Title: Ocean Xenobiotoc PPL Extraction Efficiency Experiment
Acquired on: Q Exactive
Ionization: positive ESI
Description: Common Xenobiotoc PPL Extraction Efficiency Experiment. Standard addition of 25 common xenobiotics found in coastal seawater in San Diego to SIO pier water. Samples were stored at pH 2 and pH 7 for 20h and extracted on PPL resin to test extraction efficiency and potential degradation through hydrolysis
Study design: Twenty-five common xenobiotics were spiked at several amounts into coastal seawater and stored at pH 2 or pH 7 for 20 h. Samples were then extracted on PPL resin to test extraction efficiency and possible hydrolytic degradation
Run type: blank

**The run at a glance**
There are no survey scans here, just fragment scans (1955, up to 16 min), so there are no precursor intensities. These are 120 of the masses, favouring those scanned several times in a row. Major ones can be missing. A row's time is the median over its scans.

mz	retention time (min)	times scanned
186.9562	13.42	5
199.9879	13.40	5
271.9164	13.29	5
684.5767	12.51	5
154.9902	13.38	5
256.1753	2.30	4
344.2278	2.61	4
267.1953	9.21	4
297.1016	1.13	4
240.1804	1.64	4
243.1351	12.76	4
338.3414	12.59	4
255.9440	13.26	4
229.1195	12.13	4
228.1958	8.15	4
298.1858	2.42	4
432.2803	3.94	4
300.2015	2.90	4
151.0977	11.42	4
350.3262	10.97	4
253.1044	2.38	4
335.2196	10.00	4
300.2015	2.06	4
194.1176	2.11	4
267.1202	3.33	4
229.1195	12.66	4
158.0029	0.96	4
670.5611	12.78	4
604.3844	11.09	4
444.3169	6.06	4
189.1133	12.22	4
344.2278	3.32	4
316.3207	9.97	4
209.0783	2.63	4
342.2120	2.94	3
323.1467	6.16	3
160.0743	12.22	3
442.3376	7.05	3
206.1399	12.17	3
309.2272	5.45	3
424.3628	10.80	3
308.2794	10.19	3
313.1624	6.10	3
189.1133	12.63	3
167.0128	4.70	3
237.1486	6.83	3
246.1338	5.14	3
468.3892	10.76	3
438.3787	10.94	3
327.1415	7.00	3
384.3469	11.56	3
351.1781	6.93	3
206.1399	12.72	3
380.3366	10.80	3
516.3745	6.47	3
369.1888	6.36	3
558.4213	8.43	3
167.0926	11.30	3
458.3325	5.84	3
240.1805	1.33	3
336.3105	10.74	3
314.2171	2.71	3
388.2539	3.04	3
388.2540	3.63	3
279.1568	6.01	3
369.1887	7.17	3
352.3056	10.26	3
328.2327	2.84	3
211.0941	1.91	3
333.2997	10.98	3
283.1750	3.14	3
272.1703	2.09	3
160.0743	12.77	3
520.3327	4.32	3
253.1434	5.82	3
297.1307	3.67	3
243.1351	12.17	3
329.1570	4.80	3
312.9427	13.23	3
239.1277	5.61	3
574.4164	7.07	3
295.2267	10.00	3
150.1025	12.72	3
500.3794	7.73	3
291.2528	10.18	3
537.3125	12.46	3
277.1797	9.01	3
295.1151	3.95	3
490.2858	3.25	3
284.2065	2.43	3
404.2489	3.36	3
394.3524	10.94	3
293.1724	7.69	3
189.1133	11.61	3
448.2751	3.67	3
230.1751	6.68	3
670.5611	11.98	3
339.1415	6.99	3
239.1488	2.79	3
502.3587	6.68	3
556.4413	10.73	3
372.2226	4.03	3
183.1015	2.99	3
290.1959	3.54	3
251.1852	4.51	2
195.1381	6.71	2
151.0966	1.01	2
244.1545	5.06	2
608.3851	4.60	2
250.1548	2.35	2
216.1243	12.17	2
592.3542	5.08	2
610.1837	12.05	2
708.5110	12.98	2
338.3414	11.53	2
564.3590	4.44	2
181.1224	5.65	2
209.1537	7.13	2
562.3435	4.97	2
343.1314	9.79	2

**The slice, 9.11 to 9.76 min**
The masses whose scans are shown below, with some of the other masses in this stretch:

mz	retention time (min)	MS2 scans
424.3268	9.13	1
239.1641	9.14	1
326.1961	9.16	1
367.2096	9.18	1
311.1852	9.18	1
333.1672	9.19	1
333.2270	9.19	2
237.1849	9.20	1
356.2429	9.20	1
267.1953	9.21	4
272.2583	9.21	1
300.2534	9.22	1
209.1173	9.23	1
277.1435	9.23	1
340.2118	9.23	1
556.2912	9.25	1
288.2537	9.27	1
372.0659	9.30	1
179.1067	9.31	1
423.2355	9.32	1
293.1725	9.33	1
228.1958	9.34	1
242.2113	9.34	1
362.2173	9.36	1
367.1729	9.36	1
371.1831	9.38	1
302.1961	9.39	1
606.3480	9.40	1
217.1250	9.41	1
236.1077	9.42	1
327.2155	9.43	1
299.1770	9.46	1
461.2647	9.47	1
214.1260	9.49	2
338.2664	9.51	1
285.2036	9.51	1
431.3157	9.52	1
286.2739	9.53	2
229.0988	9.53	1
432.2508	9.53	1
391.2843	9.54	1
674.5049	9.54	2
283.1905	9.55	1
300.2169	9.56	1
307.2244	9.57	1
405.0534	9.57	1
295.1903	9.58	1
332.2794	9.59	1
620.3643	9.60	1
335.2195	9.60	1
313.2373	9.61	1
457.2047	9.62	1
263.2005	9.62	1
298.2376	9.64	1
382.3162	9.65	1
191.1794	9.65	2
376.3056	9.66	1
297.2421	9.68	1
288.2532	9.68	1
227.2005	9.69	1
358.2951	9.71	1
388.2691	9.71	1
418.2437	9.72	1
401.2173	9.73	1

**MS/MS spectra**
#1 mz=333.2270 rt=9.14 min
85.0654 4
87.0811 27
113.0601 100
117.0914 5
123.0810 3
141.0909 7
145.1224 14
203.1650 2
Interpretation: Ion C17H33O6+, likely [M+H]+ of C17H32O6; structure open. Confidence 0.86.
Assigned peaks: 145.1224 C8H17O2+; 141.0909 C8H13O2+; 117.0914 C6H13O2+; 113.0601 C6H9O2+; 87.0811 C5H11O+; 85.0654 C5H9O+
Ranked candidates for C17H32O6 [M+H]+: C=CC(=O)OC(C)COC(C)COC(C)COC(C)COCC, p=0.09; C=CC(=O)OCCCOCCCOCCCOCCCOCC (in silico), p=0.03; none of these, p=0.88

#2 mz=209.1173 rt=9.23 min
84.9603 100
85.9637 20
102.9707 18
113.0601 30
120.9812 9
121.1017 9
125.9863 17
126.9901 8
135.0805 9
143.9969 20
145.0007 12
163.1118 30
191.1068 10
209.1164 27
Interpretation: Ion formula probably C12H17O3+. Some main peaks are unassigned, so the spectrum may be mixed.

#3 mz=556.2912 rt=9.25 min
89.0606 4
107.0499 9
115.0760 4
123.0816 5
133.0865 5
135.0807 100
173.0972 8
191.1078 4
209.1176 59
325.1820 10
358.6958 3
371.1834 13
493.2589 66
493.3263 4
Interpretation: Small ions: 135.0807 C9H11O+, 133.0865 C6H13O3+, 107.0499 C7H7O+.

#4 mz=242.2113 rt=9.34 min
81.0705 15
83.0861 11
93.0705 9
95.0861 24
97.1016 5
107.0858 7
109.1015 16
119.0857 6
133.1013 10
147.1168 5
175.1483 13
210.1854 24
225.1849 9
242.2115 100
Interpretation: Composition C14H28NO2+; not identified further. Confidence 1.00.
Assigned peaks: 242.2115 C14H28NO2+ precursor; 225.1849 C14H25O2+ (loss of NH3); 210.1854 C13H24NO+ (loss of CH4O); 175.1483 C13H19+; 147.1168 C11H15+; 133.1013 C10H13+; 119.0857 C9H11+; 109.1015 C8H13+; 107.0858 C8H11+; 97.1016 C7H13+; 95.0861 C7H11+; 93.0705 C7H9+; 83.0861 C6H11+; 81.0705 C6H9+

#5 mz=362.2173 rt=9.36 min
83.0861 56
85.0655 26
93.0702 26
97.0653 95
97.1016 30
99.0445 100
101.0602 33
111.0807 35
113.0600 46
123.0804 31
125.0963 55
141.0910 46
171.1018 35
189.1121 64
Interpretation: Ion formula probably C17H32NO7+. Confidence 0.63.
Assigned peaks: 189.1121 C9H17O4+; 171.1018 C9H15O3+; 141.0910 C8H13O2+; 125.0963 C8H13O+; 113.0600 C6H9O2+; 111.0807 C7H11O+; 101.0602 C5H9O2+; 99.0445 C5H7O2+; 97.1016 C7H13+; 97.0653 C6H9O+; 93.0702 C7H9+; 85.0655 C5H9O+; 83.0861 C6H11+
Ranked candidates for C17H28O7 [M+NH4]+: Monic acid A, CC(=CC(=O)O)CC1OCC(CC2OC2C(C)C(C)O)C(O)C1O, p=0.20; CC(=CC(=O)O)C(O)C1OCC(CC=CC(C)C(C)O)C(O)C1O, p=0.15; C=C(C)C(O)(C1COC(C)(C)O1)C(OC(C)=O)C1COC(C)(C)O1, p=0.04; none of these, p=0.61

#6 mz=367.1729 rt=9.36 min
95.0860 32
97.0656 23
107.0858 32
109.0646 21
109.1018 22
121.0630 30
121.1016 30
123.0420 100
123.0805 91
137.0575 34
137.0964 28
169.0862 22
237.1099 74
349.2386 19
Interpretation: Ion C17H28NaO7+, likely [M+Na]+ of C17H28O7; structure open. Confidence 0.71.
Assigned peaks: 237.1099 C11H18NaO4+; 169.0862 C9H13O3+; 137.0964 C9H13O+; 137.0575 C6H10NaO2+; 123.0420 C5H8NaO2+; 121.1016 C9H13+; 121.0630 C6H10NaO+; 109.1018 C8H13+; 109.0646 C7H9O+; 107.0858 C8H11+; 97.0656 C6H9O+; 95.0860 C7H11+

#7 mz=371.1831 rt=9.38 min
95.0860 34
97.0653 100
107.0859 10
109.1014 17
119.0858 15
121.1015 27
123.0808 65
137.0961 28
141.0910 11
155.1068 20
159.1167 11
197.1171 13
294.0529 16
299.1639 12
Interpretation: Ion C20H28NaO5+, likely [M+Na]+ of C20H28O5; structure open. Confidence 0.85.
Assigned peaks: 197.1171 C11H17O3+; 159.1167 C12H15+; 155.1068 C9H15O2+; 141.0910 C8H13O2+; 137.0961 C9H13O+; 121.1015 C9H13+; 119.0858 C9H11+; 109.1014 C8H13+; 107.0859 C8H11+; 97.0653 C6H9O+; 95.0860 C7H11+

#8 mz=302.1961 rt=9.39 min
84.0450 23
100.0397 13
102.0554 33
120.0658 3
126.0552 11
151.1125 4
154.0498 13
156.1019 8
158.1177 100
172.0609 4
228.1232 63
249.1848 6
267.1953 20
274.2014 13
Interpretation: Ion C15H28NO5+, likely [M+H]+ of C15H27NO5; structure open. Confidence 0.86.
Assigned peaks: 274.2014 C14H28NO4+ (loss of CO); 228.1232 C11H18NO4+ (loss of C4H10O); 158.1177 C8H16NO2+; 156.1019 C8H14NO2+; 154.0498 C7H8NO3+; 151.1125 C10H15O+; 126.0552 C6H8NO2+; 102.0554 C4H8NO2+; 100.0397 C4H6NO2+; 84.0450 C4H6NO+

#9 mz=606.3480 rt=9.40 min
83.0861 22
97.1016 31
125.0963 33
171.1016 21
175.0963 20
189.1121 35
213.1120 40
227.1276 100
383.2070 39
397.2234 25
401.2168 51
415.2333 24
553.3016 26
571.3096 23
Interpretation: Ion formula probably C29H52NO12+.
Assigned peaks: 553.3016 C29H45O10+ (loss of 2 H2O + NH3); 415.2333 C21H35O8+; 401.2168 C20H33O8+; 397.2234 C21H33O7+; 383.2070 C20H31O7+; 227.1276 C12H19O4+; 213.1120 C11H17O4+; 189.1121 C9H17O4+; 175.0963 C8H15O4+; 171.1016 C9H15O3+; 125.0963 C8H13O+; 97.1016 C7H13+; 83.0861 C6H11+

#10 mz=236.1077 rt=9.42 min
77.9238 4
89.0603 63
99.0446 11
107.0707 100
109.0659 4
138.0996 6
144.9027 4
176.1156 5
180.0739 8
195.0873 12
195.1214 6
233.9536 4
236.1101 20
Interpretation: [M+Na]+ of C11H19NOS, probably Octhilinone, CCCCCCCCn1sccc1=O. Another ion of the same compound would help confirm this. Confidence 0.83.
Assigned peaks: 236.1101 C11H19NNaOS+ precursor; 109.0659 C7H9O+

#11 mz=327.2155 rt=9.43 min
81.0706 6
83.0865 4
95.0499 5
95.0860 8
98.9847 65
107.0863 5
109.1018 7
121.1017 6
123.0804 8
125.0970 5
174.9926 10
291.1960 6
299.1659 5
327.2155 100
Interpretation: Small ions: 125.0970 C8H13O+, 121.1017 C9H13+, 109.1018 C8H13+, 107.0863 C8H11+, 95.0860 C7H11+, 95.0499 C6H7O+, 81.0706 C6H9+.

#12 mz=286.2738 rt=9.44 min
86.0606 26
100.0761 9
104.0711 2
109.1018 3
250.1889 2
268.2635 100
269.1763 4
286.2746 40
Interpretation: Ion C17H36NO2+, likely [M+H]+ of C17H35NO2; structure open. Confidence 0.88.
Assigned peaks: 286.2746 C17H36NO2+ precursor; 268.2635 C17H34NO+ (loss of H2O); 100.0761 C5H10NO+; 86.0606 C4H8NO+

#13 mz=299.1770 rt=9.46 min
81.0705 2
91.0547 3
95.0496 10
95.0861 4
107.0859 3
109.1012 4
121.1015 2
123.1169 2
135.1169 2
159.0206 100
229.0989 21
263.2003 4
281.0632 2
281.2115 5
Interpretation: Formula candidates: C16H28O3P+ 0.46. Small ions: 95.0496 C6H7O+.

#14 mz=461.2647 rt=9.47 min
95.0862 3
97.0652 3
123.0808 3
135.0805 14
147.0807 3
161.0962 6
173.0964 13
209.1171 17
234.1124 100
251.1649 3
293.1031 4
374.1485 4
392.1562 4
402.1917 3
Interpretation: Ion C25H37N2O6+, likely [M+NH4]+ of C25H33NO6; structure open. Confidence 0.90. Class: Benzene and substituted derivatives.
Assigned peaks: 293.1031 C15H17O6+; 234.1124 C13H16NO3+; 209.1171 C12H17O3+; 173.0964 C12H13O+; 161.0962 C11H13O+; 135.0805 C9H11O+
Ranked candidates for C25H33NO6 [M+NH4]+: CC(C)OCC(O)COc1ccc(C(C)(C)c2ccc(OCC3CNC(=O)O3)cc2)cc1 (in silico), p=0.20; none of these, p=0.80

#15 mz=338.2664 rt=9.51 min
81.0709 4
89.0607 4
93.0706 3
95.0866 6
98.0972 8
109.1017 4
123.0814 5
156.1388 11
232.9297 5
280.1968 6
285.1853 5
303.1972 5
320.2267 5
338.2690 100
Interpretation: Small ions: 156.1388 C9H18NO+, 109.1017 C8H13+, 98.0972 C6H12N+, 93.0706 C7H9+.

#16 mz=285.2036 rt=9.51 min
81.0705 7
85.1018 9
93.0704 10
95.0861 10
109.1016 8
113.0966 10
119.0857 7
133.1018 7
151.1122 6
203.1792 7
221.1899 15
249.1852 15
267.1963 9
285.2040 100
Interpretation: Small ions: 85.1018 C6H13+, 81.0705 C6H9+.

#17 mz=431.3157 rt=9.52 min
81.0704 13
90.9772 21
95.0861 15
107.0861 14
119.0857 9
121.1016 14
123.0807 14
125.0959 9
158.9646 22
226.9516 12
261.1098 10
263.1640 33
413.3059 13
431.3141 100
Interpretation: Losses from the precursor: H2O to 413.3059. Small ions: 121.1016 C9H13+, 119.0857 C9H11+, 107.0861 C8H11+, 95.0861 C7H11+, 81.0704 C6H9+.

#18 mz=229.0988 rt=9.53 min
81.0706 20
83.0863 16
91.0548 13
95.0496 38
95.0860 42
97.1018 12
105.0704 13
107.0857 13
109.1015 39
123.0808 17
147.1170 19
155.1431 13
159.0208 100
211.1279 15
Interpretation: Formula candidates: C12H18ClO2+ 0.14. Small ions: 147.1170 C11H15+, 109.1015 C8H13+, 107.0857 C8H11+, 105.0704 C8H9+, 97.1018 C7H13+, 95.0860 C7H11+, 95.0496 C6H7O+, 91.0548 C7H7+, 83.0863 C6H11+, 81.0706 C6H9+.

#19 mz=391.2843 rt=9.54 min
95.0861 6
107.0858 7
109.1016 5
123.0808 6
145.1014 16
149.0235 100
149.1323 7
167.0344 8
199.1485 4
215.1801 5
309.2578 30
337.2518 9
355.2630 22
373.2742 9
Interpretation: [M+H]+ of C24H38O4. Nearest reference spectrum 12-Ketolithocholic acid, C(CC(C)C1CCC2C3CCC4CC(O)CCC4(C)C3CC(=O)C12C)C(=O)O; the fit is partial, so an isomer is as likely. Class: Lipids and lipid-like molecules > Steroids and steroid derivatives.
Assigned peaks: 373.2742 C24H37O3+ (loss of H2O); 355.2630 C24H35O2+ (loss of 2 H2O); 309.2578 C23H33+; 215.1801 C16H23+; 199.1485 C15H19+; 167.0344 C8H7O4+; 149.1323 C11H17+; 149.0235 C8H5O3+; 145.1014 C11H13+; 109.1016 C8H13+; 107.0858 C8H11+; 95.0861 C7H11+

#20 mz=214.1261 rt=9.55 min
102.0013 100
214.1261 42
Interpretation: Appears at about the same time as scan 10, and the two masses fit one molecule, C11H19NOS, as [M+Na]+ there and [M+H]+ here. [M+H]+ of C11H19NOS, probably Octhilinone, CCCCCCCCn1sccc1=O. Confidence 0.84.
Assigned peaks: 214.1261 C11H20NOS+ precursor; 102.0013 C3H4NOS+
Ranked candidates for C11H19NOS [M+H]+: Octhilinone, CCCCCCCCn1sccc1=O, p=0.84; none of these, p=0.16

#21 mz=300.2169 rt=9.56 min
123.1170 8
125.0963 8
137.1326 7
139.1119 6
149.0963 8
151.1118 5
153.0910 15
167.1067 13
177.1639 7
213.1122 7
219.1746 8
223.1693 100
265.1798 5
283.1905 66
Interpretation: Composition C16H30NO4+; not identified further. Confidence 1.00.
Assigned peaks: 283.1905 C16H27O4+ (loss of NH3); 265.1798 C16H25O3+ (loss of H2O + NH3); 223.1693 C14H23O2+ (loss of C2H7NO2); 219.1746 C15H23O+; 213.1122 C11H17O4+ (loss of C5H13N); 177.1639 C13H21+; 167.1067 C10H15O2+; 153.0910 C9H13O2+; 151.1118 C10H15O+; 149.0963 C10H13O+; 139.1119 C9H15O+; 137.1326 C10H17+; 125.0963 C8H13O+; 123.1170 C9H15+

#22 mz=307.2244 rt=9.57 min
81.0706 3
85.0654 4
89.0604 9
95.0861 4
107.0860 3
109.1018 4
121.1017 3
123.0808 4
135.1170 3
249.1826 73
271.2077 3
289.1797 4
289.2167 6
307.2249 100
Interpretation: Ion formula probably C17H32NaO3+. Confidence 0.85.
Assigned peaks: 307.2249 C17H32NaO3+ precursor; 249.1826 C14H26NaO2+ (loss of C3H6O); 121.1017 C9H13+; 109.1018 C8H13+; 107.0860 C8H11+; 95.0861 C7H11+; 85.0654 C5H9O+; 81.0706 C6H9+
Ranked candidates for C17H32O3 [M+Na]+: 2-tetradecyloxirane-2-carboxylic acid, CCCCCCCCCCCCCCC1(C(=O)O)CO1, p=0.07; C=CC(C)(O)CC1OC(C)(C)OC1CCCCCCC, p=0.04; none of these, p=0.89

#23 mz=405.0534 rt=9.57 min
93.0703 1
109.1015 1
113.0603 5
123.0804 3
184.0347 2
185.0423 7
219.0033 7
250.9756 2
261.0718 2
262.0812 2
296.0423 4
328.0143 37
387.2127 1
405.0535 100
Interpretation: Ion C24H18ClS2+, likely [M]+ of C24H18ClS2; structure open. Confidence 0.93. Class: Thioethers.
Assigned peaks: 405.0535 C24H18ClS2+ precursor; 328.0143 C18H13ClS2+•; 296.0423 C18H13ClS+•; 250.9756 C12H8ClS2+; 219.0033 C12H8ClS+; 185.0423 C12H9S+
Ranked candidates for C24H18ClS2 [M]+: Clc1ccc(Sc2ccc([S+](c3ccccc3)c3ccccc3)cc2)cc1 (in silico), p=0.15; (4-chlorophenyl)-phenyl-(4-phenylsulfanylphenyl)sulfanium, Clc1ccc([S+](c2ccccc2)c2ccc(Sc3ccccc3)cc2)cc1, p=0.06; none of these, p=0.79

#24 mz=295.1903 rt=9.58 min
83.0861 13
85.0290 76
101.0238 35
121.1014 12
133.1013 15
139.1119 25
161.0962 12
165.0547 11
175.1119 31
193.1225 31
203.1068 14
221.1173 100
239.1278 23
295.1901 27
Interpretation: Ion C17H27O4+, likely [M+H]+ of C17H26O4; structure open. Confidence 0.86.
Assigned peaks: 295.1901 C17H27O4+ precursor; 239.1278 C13H19O4+ (loss of C4H8); 221.1173 C13H17O3+ (loss of C4H10O); 193.1225 C12H17O2+; 175.1119 C12H15O+; 165.0547 C9H9O3+; 161.0962 C11H13O+; 139.1119 C9H15O+; 133.1013 C10H13+; 121.1014 C9H13+; 101.0238 C4H5O3+; 85.0290 C4H5O2+; 83.0861 C6H11+

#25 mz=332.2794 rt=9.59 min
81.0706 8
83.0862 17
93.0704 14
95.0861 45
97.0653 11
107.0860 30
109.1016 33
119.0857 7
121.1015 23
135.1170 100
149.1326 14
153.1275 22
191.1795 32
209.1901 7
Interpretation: Ion C18H38NO4+, likely [M+NH4]+ of C18H34O4; structure open. Confidence 0.89.
Assigned peaks: 153.1275 C10H17O+; 149.1326 C11H17+; 135.1170 C10H15+; 121.1015 C9H13+; 119.0857 C9H11+; 109.1016 C8H13+; 107.0860 C8H11+; 97.0653 C6H9O+; 95.0861 C7H11+; 93.0704 C7H9+; 83.0862 C6H11+; 81.0706 C6H9+
Ranked candidates for C18H34O4 [M+NH4]+: CC(C)CC(C)(C#CC(C)(CC(C)C)OCCO)OCCO, p=0.29; none of these, p=0.71

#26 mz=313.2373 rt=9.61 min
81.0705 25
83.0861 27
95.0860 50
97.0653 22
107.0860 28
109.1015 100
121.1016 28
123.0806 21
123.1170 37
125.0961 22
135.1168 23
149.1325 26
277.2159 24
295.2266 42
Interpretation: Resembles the [M+H]+ spectrum of Nephrosteranic acid (CCCCCCCCCCCC1OC(=O)C(C)C1C(=O)O, m/z 299.2217); the precursor differs by +CH2. That gives C18H32O4 ([M+H]+). The link is tentative.
Assigned peaks: 295.2266 C18H31O3+ (loss of H2O); 277.2159 C18H29O2+ (loss of 2 H2O); 149.1325 C11H17+; 135.1168 C10H15+; 125.0961 C8H13O+; 123.1170 C9H15+; 121.1016 C9H13+; 109.1015 C8H13+; 107.0860 C8H11+; 97.0653 C6H9O+; 95.0860 C7H11+; 83.0861 C6H11+; 81.0705 C6H9+

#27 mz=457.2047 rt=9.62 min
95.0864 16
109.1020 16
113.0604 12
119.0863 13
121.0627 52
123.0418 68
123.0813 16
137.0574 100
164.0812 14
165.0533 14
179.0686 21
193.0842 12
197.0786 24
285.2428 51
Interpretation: Ion C20H34NaO10+, likely [M+Na]+ of C20H34O10; structure open. Confidence 0.83.
Assigned peaks: 285.2428 C17H33O3+; 197.0786 C8H14NaO4+; 193.0842 C9H14NaO3+; 179.0686 C8H12NaO3+; 165.0533 C7H10NaO3+; 137.0574 C6H10NaO2+; 123.0418 C5H8NaO2+; 121.0627 C6H10NaO+; 119.0863 C9H11+; 113.0604 C6H9O2+; 109.1020 C8H13+; 95.0864 C7H11+

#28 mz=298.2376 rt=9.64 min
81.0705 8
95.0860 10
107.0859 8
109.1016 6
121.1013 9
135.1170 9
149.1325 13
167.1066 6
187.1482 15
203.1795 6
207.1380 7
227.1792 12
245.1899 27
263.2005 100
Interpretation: Ion C17H32NO3+, likely [M+NH4]+ of C17H28O3; structure open. Confidence 0.97.
Assigned peaks: 263.2005 C17H27O2+ (loss of H2O + NH3); 245.1899 C17H25O+ (loss of 2 H2O + NH3); 227.1792 C17H23+; 203.1795 C15H23+; 187.1482 C14H19+; 167.1066 C10H15O2+; 149.1325 C11H17+; 135.1170 C10H15+; 121.1013 C9H13+; 109.1016 C8H13+; 107.0859 C8H11+; 95.0860 C7H11+; 81.0705 C6H9+

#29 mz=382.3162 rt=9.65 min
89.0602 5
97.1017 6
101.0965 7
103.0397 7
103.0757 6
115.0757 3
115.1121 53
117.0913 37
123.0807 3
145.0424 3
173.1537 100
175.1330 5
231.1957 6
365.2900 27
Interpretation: Ion C19H44NO6+, likely [M+NH4]+ of C19H40O6; structure open. Confidence 0.96. Class: Organooxygen compounds.
Assigned peaks: 365.2900 C19H41O6+ (loss of NH3); 175.1330 C9H19O3+; 173.1537 C10H21O2+; 117.0913 C6H13O2+; 115.1121 C7H15O+; 103.0757 C5H11O2+; 103.0397 C4H7O3+; 101.0965 C6H13O+; 97.1017 C7H13+; 89.0602 C4H9O2+
Ranked candidates for C19H40O6 [M+NH4]+: 5,8,11,14-tetramethyl-4,7,10,13,16-pentaoxaicosan-2-ol, CCCCOCC(C)OCC(C)OCC(C)OCC(C)OCC(C)O, p=0.47; CCCCOC(C)COC(C)COC(C)COC(C)COC(C)CO, p=0.11; CC(C)COC(C)COC(C)COC(C)COC(C)COC(C)CO, p=0.09; none of these, p=0.33

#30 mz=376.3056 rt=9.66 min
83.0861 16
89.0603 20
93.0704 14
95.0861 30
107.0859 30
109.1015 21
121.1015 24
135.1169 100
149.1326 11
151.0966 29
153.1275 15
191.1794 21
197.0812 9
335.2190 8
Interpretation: Ion C20H42NO5+, likely [M+NH4]+ of C20H38O5; structure open. Confidence 0.89.
Assigned peaks: 191.1794 C14H23+; 153.1275 C10H17O+; 151.0966 C6H15O4+; 149.1326 C11H17+; 135.1169 C10H15+; 121.1015 C9H13+; 109.1015 C8H13+; 107.0859 C8H11+; 95.0861 C7H11+; 93.0704 C7H9+; 83.0861 C6H11+

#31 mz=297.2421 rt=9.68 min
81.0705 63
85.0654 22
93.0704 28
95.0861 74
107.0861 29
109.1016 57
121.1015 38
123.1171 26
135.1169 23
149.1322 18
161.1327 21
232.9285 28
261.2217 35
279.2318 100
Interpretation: Composition C18H33O3+; not identified further. Confidence 1.00.
Assigned peaks: 279.2318 C18H31O2+ (loss of H2O); 261.2217 C18H29O+ (loss of 2 H2O); 161.1327 C12H17+; 149.1322 C11H17+; 135.1169 C10H15+; 123.1171 C9H15+; 121.1015 C9H13+; 109.1016 C8H13+; 107.0861 C8H11+; 95.0861 C7H11+; 93.0704 C7H9+; 85.0654 C5H9O+; 81.0705 C6H9+

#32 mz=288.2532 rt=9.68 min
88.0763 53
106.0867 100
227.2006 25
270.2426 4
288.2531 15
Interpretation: Lauryl diethanolamide, CCCCCCCCCCCC(=O)N(CCO)CCO or a close isomer (C16H33NO3, [M+H]+). Confidence 0.99. Class: Fatty Acyls.
Assigned peaks: 288.2531 C16H34NO3+ precursor; 227.2006 C14H27O2+ (loss of C2H7NO); 106.0867 C4H12NO2+; 88.0763 C4H10NO+
Ranked candidates for C16H33NO3 [M+H]+: Lauryl diethanolamide, CCCCCCCCCCCC(=O)N(CCO)CCO, p=0.16; none of these, p=0.84

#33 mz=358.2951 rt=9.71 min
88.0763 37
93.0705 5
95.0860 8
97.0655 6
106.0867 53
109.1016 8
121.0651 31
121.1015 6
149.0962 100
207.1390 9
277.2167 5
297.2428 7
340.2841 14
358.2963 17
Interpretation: Composition C20H40NO4+; not identified further. Another ion of the same compound would help confirm this. Confidence 0.91.
Assigned peaks: 358.2963 C20H40NO4+ precursor; 297.2428 C18H33O3+ (loss of C2H7NO); 277.2167 C18H29O2+; 149.0962 C10H13O+; 121.1015 C9H13+; 121.0651 C8H9O+; 109.1016 C8H13+; 106.0867 C4H12NO2+; 97.0655 C6H9O+; 95.0860 C7H11+; 93.0705 C7H9+; 88.0763 C4H10NO+

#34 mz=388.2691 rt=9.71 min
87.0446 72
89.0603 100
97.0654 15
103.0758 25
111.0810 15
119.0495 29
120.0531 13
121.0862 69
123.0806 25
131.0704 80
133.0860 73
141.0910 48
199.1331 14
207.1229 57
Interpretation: Ion formula probably C20H38NO6+. Confidence 0.56.
Assigned peaks: 207.1229 C9H19O5+; 199.1331 C11H19O3+; 141.0910 C8H13O2+; 133.0860 C6H13O3+; 131.0704 C6H11O3+; 121.0862 C5H13O3+; 119.0495 C8H7O+; 111.0810 C7H11O+; 103.0758 C5H11O2+; 97.0654 C6H9O+; 89.0603 C4H9O2+; 87.0446 C4H7O2+

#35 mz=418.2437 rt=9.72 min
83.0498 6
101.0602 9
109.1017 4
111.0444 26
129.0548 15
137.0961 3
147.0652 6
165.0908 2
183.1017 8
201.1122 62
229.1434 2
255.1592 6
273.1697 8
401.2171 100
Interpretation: Composition C20H36NO8+; not identified further. Confidence 1.00. Class: Carboxylic acids and derivatives.
Assigned peaks: 401.2171 C20H33O8+ (loss of NH3); 273.1697 C14H25O5+; 255.1592 C14H23O4+; 201.1122 C10H17O4+; 183.1017 C10H15O3+; 147.0652 C6H11O4+; 129.0548 C6H9O3+; 111.0444 C6H7O2+; 101.0602 C5H9O2+; 83.0498 C5H7O+

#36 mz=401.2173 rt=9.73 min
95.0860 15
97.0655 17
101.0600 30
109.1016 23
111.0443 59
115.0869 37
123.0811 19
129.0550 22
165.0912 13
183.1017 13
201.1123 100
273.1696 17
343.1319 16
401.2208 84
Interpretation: Possibly a dimer of the ion at 201.1123. Small ions: 129.0550 C6H9O3+, 115.0869 C5H11N2O+, 111.0443 C6H7O2+, 109.1016 C8H13+, 101.0600 C5H9O2+, 97.0655 C6H9O+, 95.0860 C7H11+.

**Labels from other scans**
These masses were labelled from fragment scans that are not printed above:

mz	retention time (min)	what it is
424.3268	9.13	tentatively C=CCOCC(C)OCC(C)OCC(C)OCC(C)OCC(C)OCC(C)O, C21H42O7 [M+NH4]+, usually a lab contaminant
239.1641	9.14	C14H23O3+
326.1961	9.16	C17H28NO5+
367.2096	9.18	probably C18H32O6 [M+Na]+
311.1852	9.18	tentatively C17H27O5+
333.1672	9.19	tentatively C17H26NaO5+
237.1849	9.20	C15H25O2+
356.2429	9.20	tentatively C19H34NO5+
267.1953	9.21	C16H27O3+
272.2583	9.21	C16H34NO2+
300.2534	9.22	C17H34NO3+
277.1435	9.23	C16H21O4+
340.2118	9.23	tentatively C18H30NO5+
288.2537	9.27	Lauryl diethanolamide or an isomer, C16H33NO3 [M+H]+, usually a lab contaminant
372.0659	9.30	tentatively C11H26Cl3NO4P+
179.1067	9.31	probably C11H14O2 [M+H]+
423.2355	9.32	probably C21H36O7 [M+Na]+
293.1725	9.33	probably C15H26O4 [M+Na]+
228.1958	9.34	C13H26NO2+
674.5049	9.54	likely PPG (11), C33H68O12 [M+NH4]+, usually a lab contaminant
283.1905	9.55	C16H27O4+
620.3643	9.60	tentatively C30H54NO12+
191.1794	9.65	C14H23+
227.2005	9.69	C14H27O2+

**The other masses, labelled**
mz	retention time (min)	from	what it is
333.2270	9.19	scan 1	probably C17H32O6 [M+H]+
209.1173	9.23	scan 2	tentatively C12H17O3+ (the spectrum may be mixed)
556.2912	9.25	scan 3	no label
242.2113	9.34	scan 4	C14H28NO2+
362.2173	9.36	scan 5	tentatively C17H32NO7+
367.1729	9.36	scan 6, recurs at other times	probably C17H28O7 [M+Na]+ (perhaps background, or a peak's tail)
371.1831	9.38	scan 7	probably C20H28O5 [M+Na]+
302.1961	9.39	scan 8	probably C15H27NO5 [M+H]+
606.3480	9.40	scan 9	tentatively C29H52NO12+
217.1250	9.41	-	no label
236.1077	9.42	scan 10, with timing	probably [M+Na]+ of the molecule that gives 214.1260 (likely Octhilinone), usually a lab contaminant
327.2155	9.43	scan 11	no label
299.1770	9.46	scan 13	no label
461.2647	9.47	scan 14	probably C25H33NO6 [M+NH4]+
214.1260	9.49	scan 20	likely Octhilinone, C11H19NOS [M+H]+, usually a lab contaminant
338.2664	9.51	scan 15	no label
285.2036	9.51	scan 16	no label
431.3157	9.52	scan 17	no label
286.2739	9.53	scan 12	probably C17H35NO2 [M+H]+
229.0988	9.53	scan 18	no label
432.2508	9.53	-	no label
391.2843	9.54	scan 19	tentatively 12-Ketolithocholic acid or an isomer, C24H38O4 [M+H]+
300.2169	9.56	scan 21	C16H30NO4+
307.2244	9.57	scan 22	tentatively C17H32NaO3+
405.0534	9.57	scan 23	probably C24H18ClS2 [M]+
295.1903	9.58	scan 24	probably C17H26O4 [M+H]+
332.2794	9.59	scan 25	probably C18H34O4 [M+NH4]+
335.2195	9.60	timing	probably [M+Na]+ of the molecule that gives 313.2373 (C18H32O4)
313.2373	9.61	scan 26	probably C18H32O4 [M+H]+
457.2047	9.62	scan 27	probably C20H34O10 [M+Na]+
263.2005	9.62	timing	probably [M+H-H2O]+ of the molecule that gives 298.2376 (C17H28O3)
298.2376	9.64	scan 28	probably C17H28O3 [M+NH4]+
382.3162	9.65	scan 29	probably C19H40O6 [M+NH4]+
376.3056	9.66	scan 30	probably C20H38O5 [M+NH4]+
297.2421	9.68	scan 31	C18H33O3+
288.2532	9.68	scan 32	Lauryl diethanolamide or an isomer, C16H33NO3 [M+H]+, usually a lab contaminant
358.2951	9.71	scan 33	probably C20H40NO4+
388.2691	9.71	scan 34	tentatively C20H38NO6+
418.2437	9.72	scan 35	C20H36NO8+
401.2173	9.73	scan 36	no label

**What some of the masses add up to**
- At 9.49 min, 2 masses probably come from one molecule, likely Octhilinone (C11H19NOS), usually a lab contaminant: 214.1260 [M+H]+ and 236.1077 [M+Na]+.
- At 9.61 min, 2 masses probably come from one molecule, C18H32O4: 313.2373 [M+H]+ and 335.2195 [M+Na]+.
- At 9.64 min, 2 masses probably come from one molecule, C17H28O3: 298.2376 [M+NH4]+ and 263.2005 [M+H-H2O]+.